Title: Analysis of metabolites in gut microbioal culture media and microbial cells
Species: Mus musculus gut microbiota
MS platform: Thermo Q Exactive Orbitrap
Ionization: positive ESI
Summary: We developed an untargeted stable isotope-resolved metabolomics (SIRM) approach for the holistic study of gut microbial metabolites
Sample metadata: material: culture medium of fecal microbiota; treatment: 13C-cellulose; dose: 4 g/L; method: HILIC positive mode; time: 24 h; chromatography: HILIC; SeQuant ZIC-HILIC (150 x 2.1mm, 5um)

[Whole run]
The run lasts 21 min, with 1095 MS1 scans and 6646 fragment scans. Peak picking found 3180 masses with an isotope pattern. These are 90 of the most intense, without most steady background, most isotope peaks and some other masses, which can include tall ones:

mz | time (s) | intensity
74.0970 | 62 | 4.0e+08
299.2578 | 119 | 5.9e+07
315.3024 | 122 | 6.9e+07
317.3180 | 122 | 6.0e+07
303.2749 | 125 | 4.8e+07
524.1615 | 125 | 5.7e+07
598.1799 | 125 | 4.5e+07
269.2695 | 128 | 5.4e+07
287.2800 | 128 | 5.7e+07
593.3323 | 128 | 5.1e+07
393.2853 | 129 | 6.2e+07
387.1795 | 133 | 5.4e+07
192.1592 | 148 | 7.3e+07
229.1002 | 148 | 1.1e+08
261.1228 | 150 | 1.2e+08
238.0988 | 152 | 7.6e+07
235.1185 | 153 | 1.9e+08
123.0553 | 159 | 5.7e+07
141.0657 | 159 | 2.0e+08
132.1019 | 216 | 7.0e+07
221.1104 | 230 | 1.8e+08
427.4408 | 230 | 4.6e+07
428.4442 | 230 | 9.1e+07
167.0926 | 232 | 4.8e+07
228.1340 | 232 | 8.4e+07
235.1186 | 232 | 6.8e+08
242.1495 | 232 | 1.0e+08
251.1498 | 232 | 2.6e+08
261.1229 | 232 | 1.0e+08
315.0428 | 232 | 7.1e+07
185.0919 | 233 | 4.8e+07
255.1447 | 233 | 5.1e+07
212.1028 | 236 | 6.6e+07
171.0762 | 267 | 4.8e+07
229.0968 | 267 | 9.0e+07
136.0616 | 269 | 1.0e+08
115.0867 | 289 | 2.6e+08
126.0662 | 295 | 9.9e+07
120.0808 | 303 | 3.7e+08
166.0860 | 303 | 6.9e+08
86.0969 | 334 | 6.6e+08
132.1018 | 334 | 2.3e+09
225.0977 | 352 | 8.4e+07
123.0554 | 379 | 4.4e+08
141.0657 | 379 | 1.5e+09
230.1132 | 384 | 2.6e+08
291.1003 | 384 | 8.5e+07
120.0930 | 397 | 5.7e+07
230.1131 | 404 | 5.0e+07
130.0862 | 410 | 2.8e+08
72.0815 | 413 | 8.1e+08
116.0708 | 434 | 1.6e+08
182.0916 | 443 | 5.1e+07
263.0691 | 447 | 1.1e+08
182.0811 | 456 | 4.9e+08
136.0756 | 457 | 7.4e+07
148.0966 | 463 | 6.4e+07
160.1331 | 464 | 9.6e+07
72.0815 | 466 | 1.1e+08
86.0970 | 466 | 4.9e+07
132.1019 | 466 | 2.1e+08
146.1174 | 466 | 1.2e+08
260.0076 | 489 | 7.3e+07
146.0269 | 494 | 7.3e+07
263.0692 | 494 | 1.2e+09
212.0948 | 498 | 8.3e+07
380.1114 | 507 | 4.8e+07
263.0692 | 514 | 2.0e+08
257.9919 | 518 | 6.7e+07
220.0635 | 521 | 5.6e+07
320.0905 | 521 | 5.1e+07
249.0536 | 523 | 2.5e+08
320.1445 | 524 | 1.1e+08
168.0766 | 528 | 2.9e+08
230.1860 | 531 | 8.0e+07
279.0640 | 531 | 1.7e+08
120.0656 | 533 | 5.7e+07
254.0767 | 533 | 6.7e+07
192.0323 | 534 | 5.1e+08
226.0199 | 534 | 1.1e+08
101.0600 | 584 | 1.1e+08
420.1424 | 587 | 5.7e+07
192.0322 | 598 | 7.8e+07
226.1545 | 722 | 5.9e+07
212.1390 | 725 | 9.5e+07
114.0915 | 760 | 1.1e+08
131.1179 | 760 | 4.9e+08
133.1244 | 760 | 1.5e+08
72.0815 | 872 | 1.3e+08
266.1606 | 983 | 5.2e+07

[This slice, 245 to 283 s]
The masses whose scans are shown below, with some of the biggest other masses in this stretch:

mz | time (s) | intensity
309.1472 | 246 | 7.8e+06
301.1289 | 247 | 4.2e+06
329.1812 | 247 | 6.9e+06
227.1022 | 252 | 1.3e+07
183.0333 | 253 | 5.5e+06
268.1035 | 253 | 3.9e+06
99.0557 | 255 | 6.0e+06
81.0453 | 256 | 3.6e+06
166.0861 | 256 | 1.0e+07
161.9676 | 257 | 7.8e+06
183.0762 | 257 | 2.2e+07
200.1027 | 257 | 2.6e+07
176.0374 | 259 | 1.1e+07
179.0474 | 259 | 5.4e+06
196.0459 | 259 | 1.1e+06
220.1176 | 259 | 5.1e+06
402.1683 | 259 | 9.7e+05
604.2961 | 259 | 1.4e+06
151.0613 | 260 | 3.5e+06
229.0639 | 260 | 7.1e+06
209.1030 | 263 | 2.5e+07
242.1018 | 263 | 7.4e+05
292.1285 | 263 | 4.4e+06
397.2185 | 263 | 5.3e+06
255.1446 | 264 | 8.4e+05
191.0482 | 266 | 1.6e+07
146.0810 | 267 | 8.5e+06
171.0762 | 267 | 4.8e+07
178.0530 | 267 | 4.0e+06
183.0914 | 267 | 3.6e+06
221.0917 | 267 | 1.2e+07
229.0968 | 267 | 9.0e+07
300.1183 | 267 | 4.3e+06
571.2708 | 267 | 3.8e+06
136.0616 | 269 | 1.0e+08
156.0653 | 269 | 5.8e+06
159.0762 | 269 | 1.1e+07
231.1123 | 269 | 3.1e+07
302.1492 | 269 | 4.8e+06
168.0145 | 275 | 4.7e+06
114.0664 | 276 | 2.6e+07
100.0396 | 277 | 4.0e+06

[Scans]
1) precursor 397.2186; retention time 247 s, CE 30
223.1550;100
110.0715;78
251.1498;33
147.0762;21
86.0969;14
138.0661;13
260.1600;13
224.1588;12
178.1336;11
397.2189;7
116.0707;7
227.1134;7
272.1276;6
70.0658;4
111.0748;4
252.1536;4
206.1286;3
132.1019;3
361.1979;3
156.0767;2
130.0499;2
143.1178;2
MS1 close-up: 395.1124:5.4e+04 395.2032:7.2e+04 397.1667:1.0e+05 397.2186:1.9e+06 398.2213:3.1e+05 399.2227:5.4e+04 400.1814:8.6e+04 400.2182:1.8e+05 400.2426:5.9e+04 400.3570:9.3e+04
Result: Tentatively CC(C)CC(NC(=O)C(N)Cc1cnc[nH]1)C(=O)NC(CCC(N)=O)C(=O)O or a related isomer (C17H28N6O5, [M+H]+). (p = 0.52). Likely class: Polypeptides.
Ranked candidates for C17H28N6O5 [M+H]+:
CC(C)CC(NC(=O)C(N)Cc1cnc[nH]1)C(=O)NC(CCC(N)=O)C(=O)O 0.10
CCC(C)C(NC(=O)C(N)Cc1cnc[nH]1)C(=O)NC(CCC(N)=O)C(=O)O 0.04
none of these 0.86
Peak formulas, by exact mass:
397.2189 C17H29N6O5+ (precursor)
260.1600 C11H22N3O4+
251.1498 C12H19N4O2+
227.1134 C9H15N4O3+
178.1336 C10H16N3+
147.0762 C5H11N2O3+
138.0661 C6H8N3O+
116.0707 C5H10NO2+
110.0715 C5H8N3+
86.0969 C5H12N+
70.0658 C4H8N+

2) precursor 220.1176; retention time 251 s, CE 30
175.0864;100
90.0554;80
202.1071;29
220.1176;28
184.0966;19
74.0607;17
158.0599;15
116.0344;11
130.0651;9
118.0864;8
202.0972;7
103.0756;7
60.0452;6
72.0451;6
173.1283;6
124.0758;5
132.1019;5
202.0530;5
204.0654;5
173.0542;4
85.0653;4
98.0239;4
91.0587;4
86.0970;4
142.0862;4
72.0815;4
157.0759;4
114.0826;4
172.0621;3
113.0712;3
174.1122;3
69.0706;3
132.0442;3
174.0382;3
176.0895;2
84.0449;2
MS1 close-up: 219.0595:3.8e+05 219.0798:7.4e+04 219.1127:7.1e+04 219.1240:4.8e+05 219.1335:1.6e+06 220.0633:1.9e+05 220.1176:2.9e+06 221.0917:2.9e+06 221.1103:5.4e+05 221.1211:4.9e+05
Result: C9H17NO5, seen as [M+H]+; assigned to pantothenic acid, CC(C)(CO)C(O)C(=O)NCCC(=O)O. (p = 0.93).
Ranked candidates for C9H17NO5 [M+H]+:
pantothenic acid, CC(C)(CO)C(O)C(=O)NCCC(=O)O 0.93
none of these 0.07
Peak formulas, by exact mass:
220.1176 C9H18NO5+ (precursor)
202.1071 C9H16NO4+
184.0966 C9H14NO3+
132.1019 C6H14NO2+
130.0651 C9H8N+
124.0758 C7H10NO+
118.0864 C5H12NO2+
116.0344 C4H6NO3+ from *C(=O)NCCC(=O)O
103.0756 C5H11O2+ from *C(O)C(C)(C)CO
98.0239 C4H4NO2+
90.0554 C3H8NO2+
85.0653 C5H9O+
74.0607 C3H8NO+
72.0451 C3H6NO+
60.0452 C2H6NO+

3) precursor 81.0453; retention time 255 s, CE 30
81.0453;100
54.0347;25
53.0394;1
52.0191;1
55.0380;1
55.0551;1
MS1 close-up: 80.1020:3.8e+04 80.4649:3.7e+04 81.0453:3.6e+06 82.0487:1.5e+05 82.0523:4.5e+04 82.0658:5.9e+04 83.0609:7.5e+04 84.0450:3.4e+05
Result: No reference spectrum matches. Candidate ion formulas, none certain: C4H5N2+, score 0.54. The first would be C4H4N2 as [M+H]+. Under C4H5N2+: fragment formulas: 54.0347 C3H4N+, 52.0191 C3H2N+. Losses from the precursor: HCN to 54.0347.

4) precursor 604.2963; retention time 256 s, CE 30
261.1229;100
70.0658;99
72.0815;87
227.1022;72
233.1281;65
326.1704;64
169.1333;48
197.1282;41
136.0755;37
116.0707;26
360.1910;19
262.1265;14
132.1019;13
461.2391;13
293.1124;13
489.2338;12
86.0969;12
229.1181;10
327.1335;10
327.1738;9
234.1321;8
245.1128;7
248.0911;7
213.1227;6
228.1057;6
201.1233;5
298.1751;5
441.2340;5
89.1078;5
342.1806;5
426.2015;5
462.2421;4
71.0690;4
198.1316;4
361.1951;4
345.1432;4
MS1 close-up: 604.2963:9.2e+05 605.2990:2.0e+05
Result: C29H42N5O9+; most likely C29H41N5O9 as [M+H]+. No structure assigned. (p = 0.98). Likely class: Polypeptides.
Ranked candidates for C29H41N5O9 [M+H]+:
beta-casochemotide-1, CC(C)C(NC(=O)C1CCCN1C(=O)C(N)Cc1ccc(O)cc1)C(=O)NC(CCC(=O)O)C(=O)N1CCCC1C(=O)O 0.56
none of these 0.44
Peak formulas, by exact mass:
489.2338 C24H33N4O7+
461.2391 C23H33N4O6+
441.2340 C20H33N4O7+
360.1910 C19H26N3O4+
342.1806 C19H24N3O3+
327.1335 C18H19N2O4+
326.1704 C15H24N3O5+
298.1751 C14H24N3O4+
261.1229 C14H17N2O3+
245.1128 C10H17N2O5+
233.1281 C13H17N2O2+
229.1181 C10H17N2O4+
227.1022 C10H15N2O4+
201.1233 C9H17N2O3+
197.1282 C10H17N2O2+
169.1333 C9H17N2O+
136.0755 C8H10NO+
132.1019 C6H14NO2+
116.0707 C5H10NO2+
89.1078 C4H13N2+
86.0969 C5H12N+
72.0815 C4H10N+
70.0658 C4H8N+

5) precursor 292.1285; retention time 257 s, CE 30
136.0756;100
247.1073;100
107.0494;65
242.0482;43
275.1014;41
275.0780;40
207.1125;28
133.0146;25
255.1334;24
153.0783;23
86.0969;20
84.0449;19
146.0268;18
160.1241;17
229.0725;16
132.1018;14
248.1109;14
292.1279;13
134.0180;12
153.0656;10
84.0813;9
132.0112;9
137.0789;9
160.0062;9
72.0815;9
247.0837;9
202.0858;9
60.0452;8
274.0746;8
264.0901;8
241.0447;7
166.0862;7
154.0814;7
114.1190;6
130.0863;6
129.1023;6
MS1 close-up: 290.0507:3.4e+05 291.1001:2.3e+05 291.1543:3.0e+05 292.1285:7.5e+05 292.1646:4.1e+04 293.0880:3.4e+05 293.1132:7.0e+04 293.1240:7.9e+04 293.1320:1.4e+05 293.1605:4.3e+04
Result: C14H18N3O4+; most likely C14H17N3O4 as [M+H]+. No structure assigned. (p = 0.76). Likely class: Carboxylic acids and derivatives.
Peak formulas, by exact mass:
292.1279 C14H18N3O4+ (precursor)
247.1073 C13H15N2O3+
229.0725 C13H11NO3+•
207.1125 C11H15N2O2+
202.0858 C12H12NO2+
166.0862 C9H12NO2+
160.1241 C12H16+•
153.0783 C8H11NO2+•
153.0656 C7H9N2O2+
136.0756 C8H10NO+
132.1018 C6H14NO2+
130.0863 C6H12NO2+
129.1023 C6H13N2O+
107.0494 C7H7O+
86.0969 C5H12N+
84.0813 C5H10N+
84.0449 C4H6NO+
72.0815 C4H10N+
60.0452 C2H6NO+

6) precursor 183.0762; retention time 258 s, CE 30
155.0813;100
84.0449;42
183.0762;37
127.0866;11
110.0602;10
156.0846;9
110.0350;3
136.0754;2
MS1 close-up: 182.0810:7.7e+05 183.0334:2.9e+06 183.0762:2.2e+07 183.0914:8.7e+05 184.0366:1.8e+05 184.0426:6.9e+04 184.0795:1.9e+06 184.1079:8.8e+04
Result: Ion formula C8H11N2O3+; adduct and structure open. (p = 0.99).
Peak formulas, by exact mass:
183.0762 C8H11N2O3+ (precursor)
155.0813 C7H11N2O2+
127.0866 C6H11N2O+
110.0602 C6H8NO+
84.0449 C4H6NO+

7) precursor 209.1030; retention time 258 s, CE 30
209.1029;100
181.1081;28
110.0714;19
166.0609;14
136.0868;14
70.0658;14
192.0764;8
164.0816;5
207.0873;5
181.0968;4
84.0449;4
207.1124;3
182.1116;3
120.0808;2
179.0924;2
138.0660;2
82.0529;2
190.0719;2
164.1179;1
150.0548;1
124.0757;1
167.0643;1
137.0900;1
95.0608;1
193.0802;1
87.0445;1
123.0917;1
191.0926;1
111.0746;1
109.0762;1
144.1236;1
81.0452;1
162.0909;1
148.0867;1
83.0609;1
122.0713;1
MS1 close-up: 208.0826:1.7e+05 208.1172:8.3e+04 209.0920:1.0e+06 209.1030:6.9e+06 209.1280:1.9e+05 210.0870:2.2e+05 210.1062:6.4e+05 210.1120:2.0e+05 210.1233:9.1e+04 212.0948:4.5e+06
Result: Ion formula C9H13N4O2+; adduct and structure open. (p = 1.00). Likely class: Carboxylic acids and derivatives.
Peak formulas, by exact mass:
209.1029 C9H13N4O2+ (precursor)
192.0764 C9H10N3O2+
181.1081 C8H13N4O+
179.0924 C8H11N4O+
166.0609 C7H8N3O2+
164.0816 C8H10N3O+
150.0548 C8H8NO2+
138.0660 C6H8N3O+
136.0868 C7H10N3+
124.0757 C7H10NO+
120.0808 C8H10N+
110.0714 C5H8N3+
84.0449 C4H6NO+
70.0658 C4H8N+

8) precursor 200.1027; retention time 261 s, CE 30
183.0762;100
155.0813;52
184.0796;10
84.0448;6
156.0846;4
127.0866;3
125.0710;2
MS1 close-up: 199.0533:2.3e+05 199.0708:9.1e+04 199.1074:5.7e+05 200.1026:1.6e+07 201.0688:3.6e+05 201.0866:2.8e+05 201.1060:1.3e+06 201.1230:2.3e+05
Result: Ion formula C8H14N3O3+; adduct and structure open. (p = 0.99). Likely class: Carboxylic acids and derivatives.
Ranked candidates for C8H13N3O3 [M+H]+:
3-[(2S,5S)-5-methyl-3,6-dioxopiperazin-2-yl]propanamide, CC1NC(=O)C(CCC(N)=O)NC1=O 0.27
none of these 0.73
Peak formulas, by exact mass:
183.0762 C8H11N2O3+
155.0813 C7H11N2O2+
84.0448 C4H6NO+

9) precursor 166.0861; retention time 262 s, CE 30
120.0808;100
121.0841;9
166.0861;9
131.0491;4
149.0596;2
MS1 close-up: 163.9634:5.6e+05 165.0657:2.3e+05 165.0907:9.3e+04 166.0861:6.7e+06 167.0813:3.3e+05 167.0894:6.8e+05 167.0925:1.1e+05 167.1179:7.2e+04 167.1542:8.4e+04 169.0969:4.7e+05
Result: Phenylalanine, C9H11NO2, [M+H]+, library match (level 2). SMILES NC(Cc1ccccc1)C(=O)O. Class: Organic acids and derivatives > Carboxylic acids and derivatives.
Peak formulas, by exact mass:
166.0861 C9H12NO2+ (precursor)
149.0596 C9H9O2+
131.0491 C9H7O+
120.0808 C8H10N+

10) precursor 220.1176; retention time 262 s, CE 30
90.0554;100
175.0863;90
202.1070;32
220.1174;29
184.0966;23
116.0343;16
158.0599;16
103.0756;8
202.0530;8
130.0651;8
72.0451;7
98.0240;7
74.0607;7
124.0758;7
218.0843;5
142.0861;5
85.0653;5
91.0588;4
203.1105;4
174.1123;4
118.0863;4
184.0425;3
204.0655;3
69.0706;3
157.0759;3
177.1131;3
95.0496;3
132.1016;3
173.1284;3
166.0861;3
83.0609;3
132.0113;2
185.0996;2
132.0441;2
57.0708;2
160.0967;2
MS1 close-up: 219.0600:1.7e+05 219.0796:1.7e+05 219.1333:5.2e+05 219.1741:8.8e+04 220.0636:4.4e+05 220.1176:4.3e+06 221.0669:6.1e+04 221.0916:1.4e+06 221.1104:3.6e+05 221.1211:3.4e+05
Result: C9H17NO5, seen as [M+H]+; assigned to pantothenic acid, CC(C)(CO)C(O)C(=O)NCCC(=O)O. (p = 0.94).
Ranked candidates for C9H17NO5 [M+H]+:
pantothenic acid, CC(C)(CO)C(O)C(=O)NCCC(=O)O 0.94
none of these 0.06
Peak formulas, by exact mass:
220.1174 C9H18NO5+ (precursor)
202.1070 C9H16NO4+
184.0966 C9H14NO3+
142.0861 C7H12NO2+
130.0651 C9H8N+
124.0758 C7H10NO+
116.0343 C4H6NO3+ from *C(=O)NCCC(=O)O
103.0756 C5H11O2+ from *C(O)C(C)(C)CO
98.0240 C4H4NO2+
90.0554 C3H8NO2+
85.0653 C5H9O+
74.0607 C3H8NO+
72.0451 C3H6NO+

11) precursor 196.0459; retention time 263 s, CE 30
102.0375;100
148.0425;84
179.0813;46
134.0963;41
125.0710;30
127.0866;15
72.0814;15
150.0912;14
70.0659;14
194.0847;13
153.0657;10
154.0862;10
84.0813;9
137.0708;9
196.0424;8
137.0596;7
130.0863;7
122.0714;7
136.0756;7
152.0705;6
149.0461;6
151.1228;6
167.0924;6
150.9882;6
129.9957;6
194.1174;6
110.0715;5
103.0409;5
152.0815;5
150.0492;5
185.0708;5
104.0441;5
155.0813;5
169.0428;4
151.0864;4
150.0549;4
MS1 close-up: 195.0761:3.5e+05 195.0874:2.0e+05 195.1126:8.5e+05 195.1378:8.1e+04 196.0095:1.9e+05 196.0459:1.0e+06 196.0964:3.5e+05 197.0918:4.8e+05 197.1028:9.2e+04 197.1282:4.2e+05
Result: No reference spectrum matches. Formula: undetermined. Losses from the precursor: CH4S to 148.0425.

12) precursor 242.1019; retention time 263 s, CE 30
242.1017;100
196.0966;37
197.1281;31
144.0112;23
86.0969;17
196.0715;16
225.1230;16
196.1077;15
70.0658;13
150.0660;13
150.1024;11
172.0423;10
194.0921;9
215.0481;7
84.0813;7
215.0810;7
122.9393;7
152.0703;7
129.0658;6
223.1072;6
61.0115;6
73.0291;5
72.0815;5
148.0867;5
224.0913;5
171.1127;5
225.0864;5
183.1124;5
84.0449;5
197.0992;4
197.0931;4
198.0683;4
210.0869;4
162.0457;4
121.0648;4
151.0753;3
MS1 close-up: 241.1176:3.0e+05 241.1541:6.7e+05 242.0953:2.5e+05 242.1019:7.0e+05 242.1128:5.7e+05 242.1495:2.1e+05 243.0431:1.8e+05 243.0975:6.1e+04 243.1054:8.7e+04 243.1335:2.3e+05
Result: Best ion formula, uncertain: C11H16NO5+. The spectrum may be mixed.

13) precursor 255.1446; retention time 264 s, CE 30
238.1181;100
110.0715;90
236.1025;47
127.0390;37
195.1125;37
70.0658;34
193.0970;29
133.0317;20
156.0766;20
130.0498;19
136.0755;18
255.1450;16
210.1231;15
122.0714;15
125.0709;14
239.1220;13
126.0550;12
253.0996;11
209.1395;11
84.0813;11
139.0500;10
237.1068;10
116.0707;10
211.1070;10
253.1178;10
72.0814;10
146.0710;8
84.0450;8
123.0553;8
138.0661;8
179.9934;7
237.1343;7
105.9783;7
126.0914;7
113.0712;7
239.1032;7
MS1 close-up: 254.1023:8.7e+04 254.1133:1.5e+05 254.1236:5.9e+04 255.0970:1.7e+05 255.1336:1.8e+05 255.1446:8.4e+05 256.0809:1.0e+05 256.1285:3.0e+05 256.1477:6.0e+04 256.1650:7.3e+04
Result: C11H19N4O3+; most likely C11H18N4O3 as [M+H]+. No structure assigned. (p = 0.81).
Peak formulas, by exact mass:
255.1450 C11H19N4O3+ (precursor)
238.1181 C11H16N3O3+
237.1343 C11H17N4O2+
211.1070 C10H15N2O3+
210.1231 C10H16N3O2+
209.1395 C10H17N4O+
195.1125 C10H15N2O2+
193.0970 C10H13N2O2+
156.0766 C6H10N3O2+
146.0710 C8H8N3+
139.0500 C6H7N2O2+
138.0661 C6H8N3O+
136.0755 C8H10NO+
130.0498 C5H8NO3+
127.0390 C6H7O3+
126.0914 C7H12NO+
126.0550 C6H8NO2+
125.0709 C6H9N2O+
123.0553 C6H7N2O+
122.0714 C6H8N3+
116.0707 C5H10NO2+
113.0712 C5H9N2O+
110.0715 C5H8N3+
84.0813 C5H10N+
84.0450 C4H6NO+
72.0814 C4H10N+
70.0658 C4H8N+

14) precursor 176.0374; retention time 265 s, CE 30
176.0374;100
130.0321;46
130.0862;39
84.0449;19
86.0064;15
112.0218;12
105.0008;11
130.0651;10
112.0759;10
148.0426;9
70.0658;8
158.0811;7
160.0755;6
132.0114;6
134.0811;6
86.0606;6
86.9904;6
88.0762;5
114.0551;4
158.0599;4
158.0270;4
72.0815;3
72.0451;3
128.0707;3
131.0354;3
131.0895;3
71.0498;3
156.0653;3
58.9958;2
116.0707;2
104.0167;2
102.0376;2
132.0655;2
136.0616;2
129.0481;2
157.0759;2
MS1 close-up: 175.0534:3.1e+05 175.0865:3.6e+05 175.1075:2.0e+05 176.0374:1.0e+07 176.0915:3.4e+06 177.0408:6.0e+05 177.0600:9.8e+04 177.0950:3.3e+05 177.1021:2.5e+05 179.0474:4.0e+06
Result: Ion formula C6H10NO3S+; adduct and structure open. (p = 0.99). Likely class: Carboxylic acids and derivatives.
Peak formulas, by exact mass:
176.0374 C6H10NO3S+ (precursor)
158.0270 C6H8NO2S+
148.0426 C5H10NO2S+
132.0655 C5H10NO3+
132.0114 C4H6NO2S+
130.0321 C5H8NOS+
128.0707 C6H10NO2+
116.0707 C5H10NO2+
114.0551 C5H8NO2+
112.0759 C6H10NO+
112.0218 C5H6NS+
105.0008 C3H5O2S+
104.0167 C3H6NOS+
102.0376 C4H8NS+
88.0762 C4H10NO+
86.9904 C3H3OS+
86.0606 C4H8NO+
86.0064 C3H4NS+
84.0449 C4H6NO+
72.0815 C4H10N+
72.0451 C3H6NO+
71.0498 C4H7O+
70.0658 C4H8N+
58.9958 C2H3S+

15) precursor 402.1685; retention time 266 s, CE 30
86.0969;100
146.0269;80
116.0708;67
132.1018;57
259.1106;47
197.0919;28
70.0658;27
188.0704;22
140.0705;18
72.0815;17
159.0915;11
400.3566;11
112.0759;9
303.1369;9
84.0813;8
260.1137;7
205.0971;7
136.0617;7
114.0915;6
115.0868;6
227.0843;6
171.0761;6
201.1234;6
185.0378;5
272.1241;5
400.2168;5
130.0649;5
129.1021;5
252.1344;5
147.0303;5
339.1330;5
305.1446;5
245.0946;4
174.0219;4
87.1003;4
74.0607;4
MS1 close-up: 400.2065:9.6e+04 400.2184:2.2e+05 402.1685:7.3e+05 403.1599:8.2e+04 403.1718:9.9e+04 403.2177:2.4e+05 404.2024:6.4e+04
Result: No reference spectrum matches. Candidate ion formulas, none certain: C17H28N3O6S+, score 0.17. By mass alone: 171.0761 C7H11N2O3+, 159.0915 C10H11N2+, 116.0708 C5H10NO2+, 115.0868 C5H11N2O+, 86.0969 C5H12N+, 84.0813 C5H10N+, 72.0815 C4H10N+, 70.0658 C4H8N+.

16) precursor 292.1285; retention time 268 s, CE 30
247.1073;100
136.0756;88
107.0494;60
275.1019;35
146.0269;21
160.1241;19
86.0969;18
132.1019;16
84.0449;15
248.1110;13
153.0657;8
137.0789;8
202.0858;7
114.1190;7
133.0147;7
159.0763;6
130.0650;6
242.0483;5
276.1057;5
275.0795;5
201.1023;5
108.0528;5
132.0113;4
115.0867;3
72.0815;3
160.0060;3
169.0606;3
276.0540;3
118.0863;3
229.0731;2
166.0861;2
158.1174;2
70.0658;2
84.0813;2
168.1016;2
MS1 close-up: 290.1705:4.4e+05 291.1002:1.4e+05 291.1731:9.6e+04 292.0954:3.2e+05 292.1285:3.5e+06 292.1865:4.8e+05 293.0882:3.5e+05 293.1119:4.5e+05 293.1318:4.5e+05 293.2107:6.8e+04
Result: C14H18N3O4+; most likely C14H17N3O4 as [M+H]+. No structure assigned. (p = 0.79). Likely class: Carboxylic acids and derivatives.
Peak formulas, by exact mass:
275.1019 C14H15N2O4+
247.1073 C13H15N2O3+
202.0858 C12H12NO2+
201.1023 C12H13N2O+
160.1241 C12H16+•
159.0763 C6H11N2O3+
153.0657 C7H9N2O2+
136.0756 C8H10NO+
132.1019 C6H14NO2+
130.0650 C9H8N+
107.0494 C7H7O+
86.0969 C5H12N+
84.0449 C4H6NO+

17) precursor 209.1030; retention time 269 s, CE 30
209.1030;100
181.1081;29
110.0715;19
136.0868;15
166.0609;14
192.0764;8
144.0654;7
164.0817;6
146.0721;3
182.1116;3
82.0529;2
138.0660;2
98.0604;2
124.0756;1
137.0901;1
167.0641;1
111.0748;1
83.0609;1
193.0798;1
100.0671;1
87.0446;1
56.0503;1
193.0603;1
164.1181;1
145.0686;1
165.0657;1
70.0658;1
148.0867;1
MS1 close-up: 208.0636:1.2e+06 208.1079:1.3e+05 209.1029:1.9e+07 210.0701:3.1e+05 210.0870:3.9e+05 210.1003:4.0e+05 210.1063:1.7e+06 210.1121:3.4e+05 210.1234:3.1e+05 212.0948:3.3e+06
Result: Ion formula C9H13N4O2+; adduct and structure open. (p = 1.00). Likely class: Carboxylic acids and derivatives.
Peak formulas, by exact mass:
209.1030 C9H13N4O2+ (precursor)
192.0764 C9H10N3O2+
181.1081 C8H13N4O+
166.0609 C7H8N3O2+
164.0817 C8H10N3O+
146.0721 C8H8N3+
138.0660 C6H8N3O+
136.0868 C7H10N3+
110.0715 C5H8N3+
98.0604 C5H8NO+

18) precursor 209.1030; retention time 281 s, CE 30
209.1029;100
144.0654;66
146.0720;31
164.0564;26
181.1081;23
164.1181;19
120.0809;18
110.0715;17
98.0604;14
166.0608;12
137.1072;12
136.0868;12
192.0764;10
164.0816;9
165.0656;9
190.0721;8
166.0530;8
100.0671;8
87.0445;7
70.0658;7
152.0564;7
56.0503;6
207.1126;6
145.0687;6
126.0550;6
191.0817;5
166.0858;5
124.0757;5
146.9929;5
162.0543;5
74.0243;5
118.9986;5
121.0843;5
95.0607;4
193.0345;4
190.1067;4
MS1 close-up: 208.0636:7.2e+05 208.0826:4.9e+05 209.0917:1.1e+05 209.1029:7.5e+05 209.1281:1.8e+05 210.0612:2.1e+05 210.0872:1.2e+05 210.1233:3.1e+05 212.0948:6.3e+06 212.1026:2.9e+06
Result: Best ion formula, uncertain: C9H13N4O2+. (p = 0.79). Likely class: Carboxylic acids and derivatives.
Peak formulas, by exact mass:
209.1029 C9H13N4O2+ (precursor)
192.0764 C9H10N3O2+
181.1081 C8H13N4O+
166.0608 C7H8N3O2+
165.0656 C8H9N2O2+
164.0816 C8H10N3O+
146.0720 C8H8N3+
137.1072 C8H13N2+
136.0868 C7H10N3+
126.0550 C6H8NO2+
124.0757 C7H10NO+
120.0809 C8H10N+
110.0715 C5H8N3+
98.0604 C5H8NO+
95.0607 C5H7N2+
87.0445 C4H7O2+
74.0243 C2H4NO2+
70.0658 C4H8N+
56.0503 C3H6N+

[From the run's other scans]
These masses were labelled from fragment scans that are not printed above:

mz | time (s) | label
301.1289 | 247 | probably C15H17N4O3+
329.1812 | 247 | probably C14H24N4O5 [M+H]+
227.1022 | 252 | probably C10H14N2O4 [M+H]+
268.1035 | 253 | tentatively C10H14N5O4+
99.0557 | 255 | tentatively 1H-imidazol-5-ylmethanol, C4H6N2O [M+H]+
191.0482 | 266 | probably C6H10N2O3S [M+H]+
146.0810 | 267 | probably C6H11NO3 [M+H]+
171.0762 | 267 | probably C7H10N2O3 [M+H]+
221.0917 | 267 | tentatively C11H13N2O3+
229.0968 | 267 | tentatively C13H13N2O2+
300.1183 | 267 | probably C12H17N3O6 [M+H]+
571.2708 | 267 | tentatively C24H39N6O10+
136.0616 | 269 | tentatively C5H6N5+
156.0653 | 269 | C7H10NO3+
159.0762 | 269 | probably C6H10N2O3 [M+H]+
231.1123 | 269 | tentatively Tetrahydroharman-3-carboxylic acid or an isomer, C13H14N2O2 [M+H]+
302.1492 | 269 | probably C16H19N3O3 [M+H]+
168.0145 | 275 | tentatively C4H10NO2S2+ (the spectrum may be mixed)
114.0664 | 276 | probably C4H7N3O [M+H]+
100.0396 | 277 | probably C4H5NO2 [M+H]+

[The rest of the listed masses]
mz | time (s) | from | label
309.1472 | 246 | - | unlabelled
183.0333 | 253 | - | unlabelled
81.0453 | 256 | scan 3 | unlabelled
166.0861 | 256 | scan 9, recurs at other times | putatively Phenylalanine, C9H11NO2 [M+H]+ (perhaps background, or a peak's tail)
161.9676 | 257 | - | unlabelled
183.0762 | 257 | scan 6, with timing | C8H11N2O3+, probably an in-source fragment of the molecule that gives 200.1027 (C8H14N3O3+)
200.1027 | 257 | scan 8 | C8H14N3O3+
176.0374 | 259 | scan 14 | C6H10NO3S+
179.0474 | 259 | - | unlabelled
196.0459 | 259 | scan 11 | unlabelled
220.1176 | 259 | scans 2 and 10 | pantothenic acid, C9H17NO5 [M+H]+
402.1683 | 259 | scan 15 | unlabelled
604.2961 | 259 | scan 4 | probably C29H41N5O9 [M+H]+
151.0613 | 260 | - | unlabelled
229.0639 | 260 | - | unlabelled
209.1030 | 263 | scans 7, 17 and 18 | C9H13N4O2+
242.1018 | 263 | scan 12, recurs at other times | tentatively C11H16NO5+ (the spectrum may be mixed) (perhaps background, or a peak's tail)
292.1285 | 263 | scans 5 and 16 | probably C14H17N3O4 [M+H]+
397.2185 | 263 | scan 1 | tentatively CC(C)CC(NC(=O)C(N)Cc1cnc[nH]1)C(=O)NC(CCC(N)=O)C(=O)O or an isomer, C17H28N6O5 [M+H]+
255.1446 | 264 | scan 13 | probably C11H18N4O3 [M+H]+
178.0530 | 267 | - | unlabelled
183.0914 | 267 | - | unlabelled